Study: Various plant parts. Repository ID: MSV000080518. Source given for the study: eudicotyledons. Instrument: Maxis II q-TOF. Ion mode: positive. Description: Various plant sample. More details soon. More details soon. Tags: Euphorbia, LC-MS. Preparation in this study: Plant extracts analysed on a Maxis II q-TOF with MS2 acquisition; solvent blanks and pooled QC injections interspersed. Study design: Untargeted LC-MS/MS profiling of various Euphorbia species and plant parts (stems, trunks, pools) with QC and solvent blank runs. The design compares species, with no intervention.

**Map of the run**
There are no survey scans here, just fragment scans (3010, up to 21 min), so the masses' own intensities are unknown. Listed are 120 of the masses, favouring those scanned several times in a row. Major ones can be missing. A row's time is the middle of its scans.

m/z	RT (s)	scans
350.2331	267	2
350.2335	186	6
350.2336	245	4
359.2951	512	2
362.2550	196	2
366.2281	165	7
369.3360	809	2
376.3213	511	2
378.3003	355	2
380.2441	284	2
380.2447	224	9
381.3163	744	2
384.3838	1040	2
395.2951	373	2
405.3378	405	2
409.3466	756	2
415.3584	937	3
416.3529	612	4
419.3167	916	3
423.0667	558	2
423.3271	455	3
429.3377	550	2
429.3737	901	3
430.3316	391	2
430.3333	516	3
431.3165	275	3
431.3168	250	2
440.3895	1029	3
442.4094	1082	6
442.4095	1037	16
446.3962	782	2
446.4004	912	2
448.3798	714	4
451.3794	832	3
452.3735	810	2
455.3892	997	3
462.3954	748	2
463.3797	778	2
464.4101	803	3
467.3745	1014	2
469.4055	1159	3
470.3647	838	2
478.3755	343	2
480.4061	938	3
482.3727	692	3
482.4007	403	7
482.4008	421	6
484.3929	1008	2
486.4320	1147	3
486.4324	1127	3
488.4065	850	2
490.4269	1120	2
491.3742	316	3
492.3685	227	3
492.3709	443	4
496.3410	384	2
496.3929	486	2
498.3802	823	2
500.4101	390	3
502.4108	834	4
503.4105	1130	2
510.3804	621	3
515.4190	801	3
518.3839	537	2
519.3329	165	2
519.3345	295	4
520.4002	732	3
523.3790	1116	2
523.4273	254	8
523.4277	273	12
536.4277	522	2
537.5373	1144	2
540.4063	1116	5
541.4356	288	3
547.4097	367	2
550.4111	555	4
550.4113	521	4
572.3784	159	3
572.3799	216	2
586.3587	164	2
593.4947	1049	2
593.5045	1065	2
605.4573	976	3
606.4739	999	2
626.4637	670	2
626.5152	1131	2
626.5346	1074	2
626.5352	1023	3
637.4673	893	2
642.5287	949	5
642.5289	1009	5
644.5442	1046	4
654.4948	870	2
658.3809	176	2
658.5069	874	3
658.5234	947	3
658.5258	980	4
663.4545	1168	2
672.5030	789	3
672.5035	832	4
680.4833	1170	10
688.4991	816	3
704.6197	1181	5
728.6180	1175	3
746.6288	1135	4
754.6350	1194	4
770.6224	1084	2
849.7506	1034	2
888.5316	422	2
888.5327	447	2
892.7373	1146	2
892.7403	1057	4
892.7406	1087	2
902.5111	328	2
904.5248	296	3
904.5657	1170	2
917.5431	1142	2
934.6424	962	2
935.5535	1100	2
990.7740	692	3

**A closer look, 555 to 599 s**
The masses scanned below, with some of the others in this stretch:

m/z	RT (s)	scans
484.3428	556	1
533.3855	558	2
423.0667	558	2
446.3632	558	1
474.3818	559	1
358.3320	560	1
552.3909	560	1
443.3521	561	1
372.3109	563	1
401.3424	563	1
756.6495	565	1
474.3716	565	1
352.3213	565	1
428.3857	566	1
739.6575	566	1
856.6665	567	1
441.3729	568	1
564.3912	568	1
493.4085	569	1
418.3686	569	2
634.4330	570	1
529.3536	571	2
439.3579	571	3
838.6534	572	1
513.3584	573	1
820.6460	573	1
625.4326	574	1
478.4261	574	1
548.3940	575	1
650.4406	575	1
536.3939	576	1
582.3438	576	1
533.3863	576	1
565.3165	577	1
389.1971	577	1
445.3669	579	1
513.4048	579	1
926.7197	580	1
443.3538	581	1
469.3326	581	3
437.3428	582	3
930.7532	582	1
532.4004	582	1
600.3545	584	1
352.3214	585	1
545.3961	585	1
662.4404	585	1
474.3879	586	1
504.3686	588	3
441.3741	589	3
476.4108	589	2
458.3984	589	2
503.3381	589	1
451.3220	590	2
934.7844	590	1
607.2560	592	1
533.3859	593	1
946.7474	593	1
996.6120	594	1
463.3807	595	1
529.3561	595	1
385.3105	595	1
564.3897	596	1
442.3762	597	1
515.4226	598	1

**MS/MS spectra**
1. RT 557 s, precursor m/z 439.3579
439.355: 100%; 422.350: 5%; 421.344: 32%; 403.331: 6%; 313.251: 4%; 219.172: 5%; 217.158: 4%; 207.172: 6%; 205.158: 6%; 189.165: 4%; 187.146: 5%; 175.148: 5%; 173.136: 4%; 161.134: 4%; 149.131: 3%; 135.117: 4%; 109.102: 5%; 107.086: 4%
Ion formula probably C30H47O2+.

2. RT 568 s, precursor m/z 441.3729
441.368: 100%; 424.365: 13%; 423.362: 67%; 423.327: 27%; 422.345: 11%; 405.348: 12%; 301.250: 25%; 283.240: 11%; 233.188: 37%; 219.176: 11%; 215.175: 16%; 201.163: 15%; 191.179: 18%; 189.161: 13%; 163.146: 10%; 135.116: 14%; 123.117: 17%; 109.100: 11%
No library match. No formula scored well. Losses from the precursor: H2O to 423.362.

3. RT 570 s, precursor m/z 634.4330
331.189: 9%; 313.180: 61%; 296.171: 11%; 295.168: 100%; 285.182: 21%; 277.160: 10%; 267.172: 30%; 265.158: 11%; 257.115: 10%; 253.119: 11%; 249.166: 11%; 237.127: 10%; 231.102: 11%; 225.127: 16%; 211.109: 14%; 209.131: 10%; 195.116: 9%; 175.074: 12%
Ion formula C36H60NO8+; adduct and structure open. (p = 0.94). Likely class: Prenol lipids.
Assigned peaks: m/z 331.189 C20H27O4+; m/z 313.180 C20H25O3+; m/z 295.168 C20H23O2+; m/z 277.160 C20H21O+; m/z 265.158 C19H21O+; m/z 237.127 C17H17O+; m/z 231.102 C14H15O3+; m/z 225.127 C16H17O+; m/z 195.116 C15H15+; m/z 175.074 C11H11O2+

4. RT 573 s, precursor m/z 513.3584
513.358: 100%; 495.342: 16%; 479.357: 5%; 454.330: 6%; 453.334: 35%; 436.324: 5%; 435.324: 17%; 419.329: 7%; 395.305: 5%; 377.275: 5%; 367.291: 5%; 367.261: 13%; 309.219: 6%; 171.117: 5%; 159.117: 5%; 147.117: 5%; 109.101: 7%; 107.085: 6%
Ion formula C32H49O5+; adduct and structure open. (p = 0.97).
Assigned peaks: m/z 513.358 C32H49O5+ precursor; m/z 453.334 C30H45O3+ (C2H4O2 lost); m/z 435.324 C30H43O2+ (C2H6O3 lost); m/z 419.329 C30H43O+ (C2H6O4 lost); m/z 367.261 C25H35O2+ (C7H14O3 lost); m/z 171.117 C13H15+; m/z 159.117 C12H15+; m/z 109.101 C8H13+; m/z 107.085 C8H11+

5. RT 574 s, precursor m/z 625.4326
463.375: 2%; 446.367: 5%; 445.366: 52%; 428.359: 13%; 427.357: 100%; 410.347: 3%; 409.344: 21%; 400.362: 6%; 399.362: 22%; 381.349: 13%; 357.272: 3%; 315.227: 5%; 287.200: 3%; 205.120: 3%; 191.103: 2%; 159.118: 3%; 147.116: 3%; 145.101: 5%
C35H61O9+; most likely C35H60O9 as [M+H]+. No structure assigned. (p = 0.95). Likely class: Steroids and steroid derivatives.
Assigned peaks: m/z 445.366 C29H49O3+ (C6H12O6 lost); m/z 427.357 C29H47O2+ (C6H14O7 lost); m/z 399.362 C28H47O+; m/z 381.349 C28H45+; m/z 145.101 C11H13+

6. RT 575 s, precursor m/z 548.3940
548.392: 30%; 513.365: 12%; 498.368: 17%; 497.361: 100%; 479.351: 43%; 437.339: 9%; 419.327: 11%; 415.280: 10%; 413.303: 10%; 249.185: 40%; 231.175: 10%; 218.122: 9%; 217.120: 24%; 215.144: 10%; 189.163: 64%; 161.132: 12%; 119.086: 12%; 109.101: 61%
C32H54NO6+; most likely C32H50O6 as [M+NH4]+. No structure assigned.

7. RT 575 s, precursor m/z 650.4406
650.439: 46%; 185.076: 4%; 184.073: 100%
Tentatively the lipid PC 25:1;O (C33H64NO9P, [M+H]+). (p = 0.54).
Assigned peaks: m/z 650.439 C33H65NO9P+ precursor; m/z 184.073 C5H15NO4P+

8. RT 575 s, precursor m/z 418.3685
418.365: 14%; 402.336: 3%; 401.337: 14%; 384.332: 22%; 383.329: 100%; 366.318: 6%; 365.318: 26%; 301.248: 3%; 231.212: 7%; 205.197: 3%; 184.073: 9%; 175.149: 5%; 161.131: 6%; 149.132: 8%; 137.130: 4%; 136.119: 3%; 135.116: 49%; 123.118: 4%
C27H48NO2+; most likely C27H44O2 as [M+NH4]+. No structure assigned. (p = 0.91). Likely class: Steroids and steroid derivatives. This scan alone may not settle the call.
Possible structures for C27H44O2 [M+NH4]+ (probability): CC(CCC1OC1(C)C)C1CCC2C3CCC4CC(=O)CCC4(C)C3CCC12C 0.06; 24-oxocholesterol (LMST01010133), CC(C)C(=O)CCC(C)C1CCC2C3CC=C4CC(O)CCC4(C)C3CCC12C 0.06; CC(C)CCC1OC2CC3C4CCC5CC(=O)CCC5(C)C4CCC3(C)C2C1C 0.03; other 0.85
Assigned peaks: m/z 418.365 C27H48NO2+ precursor; m/z 383.329 C27H43O+ (H2O + NH3 lost)

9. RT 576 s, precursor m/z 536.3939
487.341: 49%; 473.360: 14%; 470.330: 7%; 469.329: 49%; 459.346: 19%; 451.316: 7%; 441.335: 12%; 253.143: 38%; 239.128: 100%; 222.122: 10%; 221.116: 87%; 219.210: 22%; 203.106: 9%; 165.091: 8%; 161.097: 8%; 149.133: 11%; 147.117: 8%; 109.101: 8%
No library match. No formula scored well. Low-mass fragments fit 109.101 C8H13+.

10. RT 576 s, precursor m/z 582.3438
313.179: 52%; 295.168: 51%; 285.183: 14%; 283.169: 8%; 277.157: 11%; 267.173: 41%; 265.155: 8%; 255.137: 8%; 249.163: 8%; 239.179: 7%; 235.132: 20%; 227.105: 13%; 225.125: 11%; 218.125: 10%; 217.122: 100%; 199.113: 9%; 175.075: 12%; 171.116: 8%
C34H48NO7+; most likely C34H44O7 as [M+NH4]+. No structure assigned. (p = 0.97). Likely class: Prenol lipids.
Assigned peaks: m/z 313.179 C20H25O3+; m/z 295.168 C20H23O2+; m/z 283.169 C19H23O2+; m/z 277.157 C20H21O+; m/z 267.173 C19H23O+; m/z 255.137 C17H19O2+; m/z 249.163 C19H21+; m/z 239.179 C18H23+; m/z 235.132 C14H19O3+; m/z 227.105 C15H15O2+; m/z 217.122 C14H17O2+; m/z 175.075 C11H11O2+

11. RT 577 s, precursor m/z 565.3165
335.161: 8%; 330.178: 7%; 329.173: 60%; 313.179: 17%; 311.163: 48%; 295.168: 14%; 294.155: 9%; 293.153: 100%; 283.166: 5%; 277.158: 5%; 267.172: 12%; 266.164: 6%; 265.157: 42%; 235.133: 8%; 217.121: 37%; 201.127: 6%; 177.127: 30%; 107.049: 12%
Ion formula probably C34H45O7+. Another ion of the same compound would help confirm this. (p = 0.73).
Assigned peaks: m/z 329.173 C20H25O4+; m/z 313.179 C20H25O3+; m/z 311.163 C20H23O3+; m/z 293.153 C20H21O2+; m/z 277.158 C20H21O+; m/z 265.157 C19H21O+; m/z 235.133 C14H19O3+; m/z 217.121 C14H17O2+; m/z 201.127 C14H17O+; m/z 177.127 C12H17O+; m/z 107.049 C7H7O+

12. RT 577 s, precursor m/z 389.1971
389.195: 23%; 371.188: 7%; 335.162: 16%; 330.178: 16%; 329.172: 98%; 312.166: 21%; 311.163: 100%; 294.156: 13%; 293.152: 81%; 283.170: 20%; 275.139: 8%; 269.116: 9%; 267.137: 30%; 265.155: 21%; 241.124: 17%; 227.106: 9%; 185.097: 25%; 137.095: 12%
C22H29O6+; most likely C22H28O6 as [M+H]+. No structure assigned. (p = 0.90). Likely class: Prenol lipids.
Assigned peaks: m/z 389.195 C22H29O6+ precursor; m/z 335.162 C22H23O3+ (3 H2O lost); m/z 311.163 C20H23O3+ (C2H6O3 lost); m/z 293.152 C20H21O2+; m/z 283.170 C19H23O2+ (C3H6O4 lost); m/z 269.116 C17H17O3+ (C5H12O3 lost); m/z 267.137 C18H19O2+ (C4H10O4 lost); m/z 227.106 C15H15O2+ (C7H14O4 lost); m/z 185.097 C13H13O+

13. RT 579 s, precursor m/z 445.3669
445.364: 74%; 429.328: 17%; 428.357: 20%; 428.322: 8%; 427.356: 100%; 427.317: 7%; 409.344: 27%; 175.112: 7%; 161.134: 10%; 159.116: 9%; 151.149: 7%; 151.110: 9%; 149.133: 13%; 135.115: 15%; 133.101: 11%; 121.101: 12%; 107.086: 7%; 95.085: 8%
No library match. Tentative formulas, best first: C29H49O3+, score 0.94. Assuming C29H49O3+: assigned product ions: 427.356 C29H47O2+, 175.112 C12H15O+, 159.116 C12H15+, 107.086 C8H11+, 95.085 C7H11+. Losses from the precursor: H2O to 427.356, 2 H2O to 409.344.

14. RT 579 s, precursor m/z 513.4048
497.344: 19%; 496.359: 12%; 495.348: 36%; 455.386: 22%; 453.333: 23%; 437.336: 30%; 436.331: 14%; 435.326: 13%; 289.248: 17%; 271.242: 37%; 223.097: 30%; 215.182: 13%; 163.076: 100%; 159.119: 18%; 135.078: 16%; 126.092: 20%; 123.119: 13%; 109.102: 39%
Ion formula C32H53N2O3+; adduct and structure open. Another ion of the same compound would help confirm this.

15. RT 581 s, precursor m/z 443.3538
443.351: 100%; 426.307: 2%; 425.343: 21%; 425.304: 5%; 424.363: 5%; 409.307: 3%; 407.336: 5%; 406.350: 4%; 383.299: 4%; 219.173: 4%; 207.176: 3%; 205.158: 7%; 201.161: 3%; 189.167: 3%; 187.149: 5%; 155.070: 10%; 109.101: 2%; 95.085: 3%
Ion formula probably C29H47O3+. (p = 0.89).
Possible structures for C29H46O3 [M+H]+ (probability): 2alpha,3beta,23-trihydroxy-12,17-dien-28-norursane, CC1CCC2=C(C3=CCC4C5(C)CC(O)C(O)C(C)(CO)C5CCC4(C)C3(C)CC2)C1C 0.09; CC(=O)C1CCC2(C)CCC3(C)C(CCC4C5(C)CC(O)C(=O)C(C)(C)C5CCC43C)C12 0.06; other 0.85
Assigned peaks: m/z 443.351 C29H47O3+ precursor; m/z 425.343 C29H45O2+ (H2O lost); m/z 219.173 C15H23O+; m/z 205.158 C14H21O+; m/z 187.149 C14H19+; m/z 155.070 C8H11O3+; m/z 109.101 C8H13+; m/z 95.085 C7H11+

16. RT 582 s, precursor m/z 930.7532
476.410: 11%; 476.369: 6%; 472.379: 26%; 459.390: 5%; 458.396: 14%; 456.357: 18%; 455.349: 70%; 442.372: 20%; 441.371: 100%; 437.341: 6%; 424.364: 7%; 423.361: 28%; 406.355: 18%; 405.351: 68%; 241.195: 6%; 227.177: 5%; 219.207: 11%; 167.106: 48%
Ion formula probably C60H100NO6+. (p = 0.74). Likely class: Glycerolipids.
Assigned peaks: m/z 476.410 C30H54NO3+; m/z 472.379 C30H50NO3+; m/z 456.357 C30H48O3+•; m/z 455.349 C30H47O3+; m/z 441.371 C30H49O2+; m/z 437.341 C30H45O2+; m/z 423.361 C30H47O+; m/z 405.351 C30H45+; m/z 241.195 C18H25+; m/z 167.106 C10H15O2+

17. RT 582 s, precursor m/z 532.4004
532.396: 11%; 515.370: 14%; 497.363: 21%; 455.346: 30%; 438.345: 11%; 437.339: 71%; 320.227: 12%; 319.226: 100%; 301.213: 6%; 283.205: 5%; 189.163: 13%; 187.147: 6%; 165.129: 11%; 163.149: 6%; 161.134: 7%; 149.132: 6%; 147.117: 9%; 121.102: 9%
C32H54NO5+; most likely C32H50O5 as [M+NH4]+. No structure assigned. (p = 0.84).
Assigned peaks: m/z 532.396 C32H54NO5+ precursor; m/z 497.363 C32H49O4+ (H2O + NH3 lost); m/z 437.339 C30H45O2+; m/z 319.226 C20H31O3+; m/z 283.205 C20H27O+; m/z 189.163 C14H21+; m/z 187.147 C14H19+

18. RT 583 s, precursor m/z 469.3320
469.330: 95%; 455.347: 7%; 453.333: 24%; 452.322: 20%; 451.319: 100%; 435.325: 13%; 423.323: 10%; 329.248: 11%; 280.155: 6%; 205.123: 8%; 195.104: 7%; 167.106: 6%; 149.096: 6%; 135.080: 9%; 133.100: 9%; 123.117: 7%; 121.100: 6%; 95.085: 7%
C30H45O4+; most likely C30H44O4 as [M+H]+. No structure assigned. (p = 0.82).
Assigned peaks: m/z 469.330 C30H45O4+ precursor; m/z 451.319 C30H43O3+ (H2O lost); m/z 423.323 C29H43O2+ (CH2O2 lost); m/z 329.248 C22H33O2+ (C8H12O2 lost); m/z 205.123 C13H17O2+; m/z 167.106 C10H15O2+; m/z 149.096 C10H13O+; m/z 135.080 C9H11O+; m/z 95.085 C7H11+

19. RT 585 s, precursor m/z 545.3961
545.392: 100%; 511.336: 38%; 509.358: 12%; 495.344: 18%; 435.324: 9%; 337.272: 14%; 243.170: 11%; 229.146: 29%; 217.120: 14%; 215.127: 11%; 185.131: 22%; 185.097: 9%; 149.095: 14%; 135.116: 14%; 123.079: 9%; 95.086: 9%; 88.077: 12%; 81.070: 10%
Ion formula probably C32H53N2O5+. Another ion of the same compound would help confirm this.

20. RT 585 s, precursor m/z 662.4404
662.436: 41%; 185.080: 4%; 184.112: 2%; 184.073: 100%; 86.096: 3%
Probably PS O-28:2, C34H64NO9P, as [M+H]+. (p = 0.74).
Assigned peaks: m/z 662.436 C34H65NO9P+ precursor; m/z 184.073 C5H15NO4P+

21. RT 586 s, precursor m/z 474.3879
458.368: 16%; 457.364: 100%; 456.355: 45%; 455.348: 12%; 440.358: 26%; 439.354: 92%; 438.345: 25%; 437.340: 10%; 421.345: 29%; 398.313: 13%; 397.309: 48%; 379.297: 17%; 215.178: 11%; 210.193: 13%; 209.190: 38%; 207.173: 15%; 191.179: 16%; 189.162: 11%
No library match. No formula scored well.

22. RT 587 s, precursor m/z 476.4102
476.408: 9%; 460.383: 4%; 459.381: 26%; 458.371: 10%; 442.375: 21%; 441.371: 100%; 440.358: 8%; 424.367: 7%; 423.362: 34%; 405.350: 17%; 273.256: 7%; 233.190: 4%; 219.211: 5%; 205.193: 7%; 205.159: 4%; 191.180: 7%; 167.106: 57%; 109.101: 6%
Ion formula C30H54NO3+; adduct and structure open. (p = 1.00).
Assigned peaks: m/z 476.408 C30H54NO3+ precursor; m/z 459.381 C30H51O3+ (NH3 lost); m/z 441.371 C30H49O2+ (H2O + NH3 lost); m/z 423.362 C30H47O+ (2 H2O + NH3 lost); m/z 405.350 C30H45+; m/z 219.211 C16H27+; m/z 191.180 C14H23+; m/z 167.106 C10H15O2+; m/z 109.101 C8H13+

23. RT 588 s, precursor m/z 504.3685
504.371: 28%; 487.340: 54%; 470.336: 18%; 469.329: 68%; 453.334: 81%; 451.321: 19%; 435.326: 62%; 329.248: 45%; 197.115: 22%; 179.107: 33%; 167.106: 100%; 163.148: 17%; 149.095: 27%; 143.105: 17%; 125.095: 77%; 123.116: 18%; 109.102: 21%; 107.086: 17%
Ion formula probably C30H50NO5+. (p = 0.80).
Assigned peaks: m/z 504.371 C30H50NO5+ precursor; m/z 487.340 C30H47O5+ (NH3 lost); m/z 469.329 C30H45O4+ (H2O + NH3 lost); m/z 451.321 C30H43O3+ (2 H2O + NH3 lost); m/z 329.248 C22H33O2+ (C8H17NO3 lost); m/z 179.107 C11H15O2+; m/z 167.106 C10H15O2+; m/z 149.095 C10H13O+; m/z 125.095 C8H13O+; m/z 109.102 C8H13+; m/z 107.086 C8H11+

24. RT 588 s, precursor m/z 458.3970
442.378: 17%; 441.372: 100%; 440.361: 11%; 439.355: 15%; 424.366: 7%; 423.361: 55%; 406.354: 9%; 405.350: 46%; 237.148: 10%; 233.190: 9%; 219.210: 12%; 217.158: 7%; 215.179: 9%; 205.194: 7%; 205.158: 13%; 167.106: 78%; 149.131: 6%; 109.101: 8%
C30H52NO2+; most likely C30H48O2 as [M+NH4]+. No structure assigned. (p = 0.99).
Assigned peaks: m/z 441.372 C30H49O2+ (NH3 lost); m/z 423.361 C30H47O+ (H2O + NH3 lost); m/z 405.350 C30H45+ (2 H2O + NH3 lost); m/z 233.190 C16H25O+; m/z 219.210 C16H27+; m/z 217.158 C15H21O+; m/z 215.179 C16H23+; m/z 205.194 C15H25+; m/z 205.158 C14H21O+; m/z 167.106 C10H15O2+; m/z 109.101 C8H13+

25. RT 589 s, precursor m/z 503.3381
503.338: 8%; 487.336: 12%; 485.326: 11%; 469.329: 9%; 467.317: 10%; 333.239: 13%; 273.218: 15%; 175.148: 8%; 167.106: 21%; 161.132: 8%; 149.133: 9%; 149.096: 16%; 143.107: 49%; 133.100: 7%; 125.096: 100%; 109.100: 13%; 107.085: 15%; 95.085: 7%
Ion formula C30H47O6+; adduct and structure open. (p = 0.96).
Assigned peaks: m/z 503.338 C30H47O6+ precursor; m/z 485.326 C30H45O5+ (H2O lost); m/z 467.317 C30H43O4+ (2 H2O lost); m/z 167.106 C10H15O2+; m/z 149.096 C10H13O+; m/z 143.107 C8H15O2+; m/z 125.096 C8H13O+; m/z 109.100 C8H13+; m/z 107.085 C8H11+; m/z 95.085 C7H11+

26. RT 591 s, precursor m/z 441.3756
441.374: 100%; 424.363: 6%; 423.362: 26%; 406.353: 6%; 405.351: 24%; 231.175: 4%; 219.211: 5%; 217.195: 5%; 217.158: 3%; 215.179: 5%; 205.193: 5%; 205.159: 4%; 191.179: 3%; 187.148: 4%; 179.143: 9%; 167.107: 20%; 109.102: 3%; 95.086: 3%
C30H49O2+; most likely C30H48O2 as [M+H]+. No structure assigned. (p = 0.94).
Assigned peaks: m/z 441.374 C30H49O2+ precursor; m/z 423.362 C30H47O+ (H2O lost); m/z 405.351 C30H45+ (2 H2O lost); m/z 231.175 C16H23O+; m/z 219.211 C16H27+; m/z 217.195 C16H25+; m/z 217.158 C15H21O+; m/z 215.179 C16H23+; m/z 205.159 C14H21O+; m/z 191.179 C14H23+; m/z 187.148 C14H19+; m/z 179.143 C12H19O+; m/z 167.107 C10H15O2+; m/z 109.102 C8H13+; m/z 95.086 C7H11+

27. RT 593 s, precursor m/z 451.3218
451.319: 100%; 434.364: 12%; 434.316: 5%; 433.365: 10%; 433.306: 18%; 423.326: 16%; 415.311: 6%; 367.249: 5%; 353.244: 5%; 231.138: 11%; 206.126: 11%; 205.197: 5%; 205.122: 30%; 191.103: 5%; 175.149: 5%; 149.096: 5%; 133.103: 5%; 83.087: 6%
Ion formula probably C30H43O3+.

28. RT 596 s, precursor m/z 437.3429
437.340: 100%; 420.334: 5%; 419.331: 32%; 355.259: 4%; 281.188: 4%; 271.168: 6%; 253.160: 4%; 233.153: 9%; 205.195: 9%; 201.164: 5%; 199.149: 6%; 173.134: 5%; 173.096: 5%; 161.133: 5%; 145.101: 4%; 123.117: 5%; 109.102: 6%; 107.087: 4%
Ion formula probably C30H45O2+. (p = 0.85).
Assigned peaks: m/z 437.340 C30H45O2+ precursor; m/z 419.331 C30H43O+ (H2O lost); m/z 271.168 C18H23O2+ (C12H22 lost); m/z 253.160 C18H21O+ (C12H24O lost); m/z 233.153 C15H21O2+; m/z 205.195 C15H25+; m/z 201.164 C15H21+; m/z 199.149 C15H19+; m/z 173.096 C12H13O+; m/z 145.101 C11H13+

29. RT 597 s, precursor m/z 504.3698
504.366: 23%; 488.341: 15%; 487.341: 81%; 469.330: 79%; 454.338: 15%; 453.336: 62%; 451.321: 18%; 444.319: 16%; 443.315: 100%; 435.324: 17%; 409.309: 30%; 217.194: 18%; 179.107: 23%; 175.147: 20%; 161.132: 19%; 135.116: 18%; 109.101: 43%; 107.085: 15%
Ion formula C30H50NO5+; adduct and structure open. (p = 0.98).
Assigned peaks: m/z 504.366 C30H50NO5+ precursor; m/z 487.341 C30H47O5+ (NH3 lost); m/z 469.330 C30H45O4+ (H2O + NH3 lost); m/z 451.321 C30H43O3+ (2 H2O + NH3 lost); m/z 443.315 C28H43O4+ (C2H7NO lost); m/z 409.309 C28H41O2+; m/z 217.194 C16H25+; m/z 179.107 C11H15O2+; m/z 109.101 C8H13+; m/z 107.085 C8H11+

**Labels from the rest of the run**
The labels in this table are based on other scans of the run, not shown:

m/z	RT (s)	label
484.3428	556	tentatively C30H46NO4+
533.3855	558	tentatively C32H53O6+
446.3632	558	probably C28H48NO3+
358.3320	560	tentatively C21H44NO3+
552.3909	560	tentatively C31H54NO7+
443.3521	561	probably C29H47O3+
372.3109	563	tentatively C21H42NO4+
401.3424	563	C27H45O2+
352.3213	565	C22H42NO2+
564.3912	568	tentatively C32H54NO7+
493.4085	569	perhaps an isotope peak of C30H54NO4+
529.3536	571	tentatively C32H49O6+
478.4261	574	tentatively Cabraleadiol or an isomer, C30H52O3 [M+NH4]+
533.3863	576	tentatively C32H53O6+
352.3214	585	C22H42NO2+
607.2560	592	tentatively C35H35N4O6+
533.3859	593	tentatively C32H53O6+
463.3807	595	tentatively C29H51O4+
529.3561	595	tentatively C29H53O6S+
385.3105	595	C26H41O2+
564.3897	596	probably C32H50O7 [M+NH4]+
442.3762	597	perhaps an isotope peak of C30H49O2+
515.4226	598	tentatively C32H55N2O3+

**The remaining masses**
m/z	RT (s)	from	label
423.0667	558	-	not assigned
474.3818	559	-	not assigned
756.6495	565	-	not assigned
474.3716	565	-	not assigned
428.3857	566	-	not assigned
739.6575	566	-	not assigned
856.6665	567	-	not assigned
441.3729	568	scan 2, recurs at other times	not assigned (perhaps background, or a peak's tail)
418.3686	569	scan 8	probably C27H44O2 [M+NH4]+
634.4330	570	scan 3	C36H60NO8+
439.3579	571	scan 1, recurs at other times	tentatively C30H47O2+ (perhaps background, or a peak's tail)
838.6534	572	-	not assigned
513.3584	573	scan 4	C32H49O5+
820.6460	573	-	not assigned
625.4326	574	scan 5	probably C35H60O9 [M+H]+
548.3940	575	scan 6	probably C32H50O6 [M+NH4]+
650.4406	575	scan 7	tentatively PC 25:1;O, C33H64NO9P [M+H]+
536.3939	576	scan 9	not assigned
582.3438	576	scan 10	probably C34H44O7 [M+NH4]+
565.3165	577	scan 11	tentatively C34H45O7+
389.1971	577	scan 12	probably C22H28O6 [M+H]+
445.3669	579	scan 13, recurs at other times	not assigned (perhaps background, or a peak's tail)
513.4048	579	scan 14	probably C32H53N2O3+
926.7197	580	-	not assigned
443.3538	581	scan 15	tentatively C29H47O3+
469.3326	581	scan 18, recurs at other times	probably C30H44O4 [M+H]+ (perhaps background, or a peak's tail)
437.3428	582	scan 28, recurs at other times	tentatively C30H45O2+ (perhaps background, or a peak's tail)
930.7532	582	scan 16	tentatively C60H100NO6+
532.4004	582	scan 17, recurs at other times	probably C32H50O5 [M+NH4]+ (perhaps background, or a peak's tail)
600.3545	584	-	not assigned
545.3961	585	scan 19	tentatively C32H53N2O5+
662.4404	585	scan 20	likely PS O-28:2, C34H64NO9P [M+H]+
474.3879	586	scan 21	not assigned
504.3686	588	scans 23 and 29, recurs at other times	tentatively C30H50NO5+ (perhaps background, or a peak's tail)
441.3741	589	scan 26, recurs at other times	probably C30H48O2 [M+H]+ (perhaps background, or a peak's tail)
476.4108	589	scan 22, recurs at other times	C30H54NO3+ (perhaps background, or a peak's tail)
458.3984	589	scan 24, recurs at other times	probably C30H48O2 [M+NH4]+ (perhaps background, or a peak's tail)
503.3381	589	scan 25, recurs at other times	C30H47O6+ (perhaps background, or a peak's tail)
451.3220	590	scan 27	tentatively C30H43O3+
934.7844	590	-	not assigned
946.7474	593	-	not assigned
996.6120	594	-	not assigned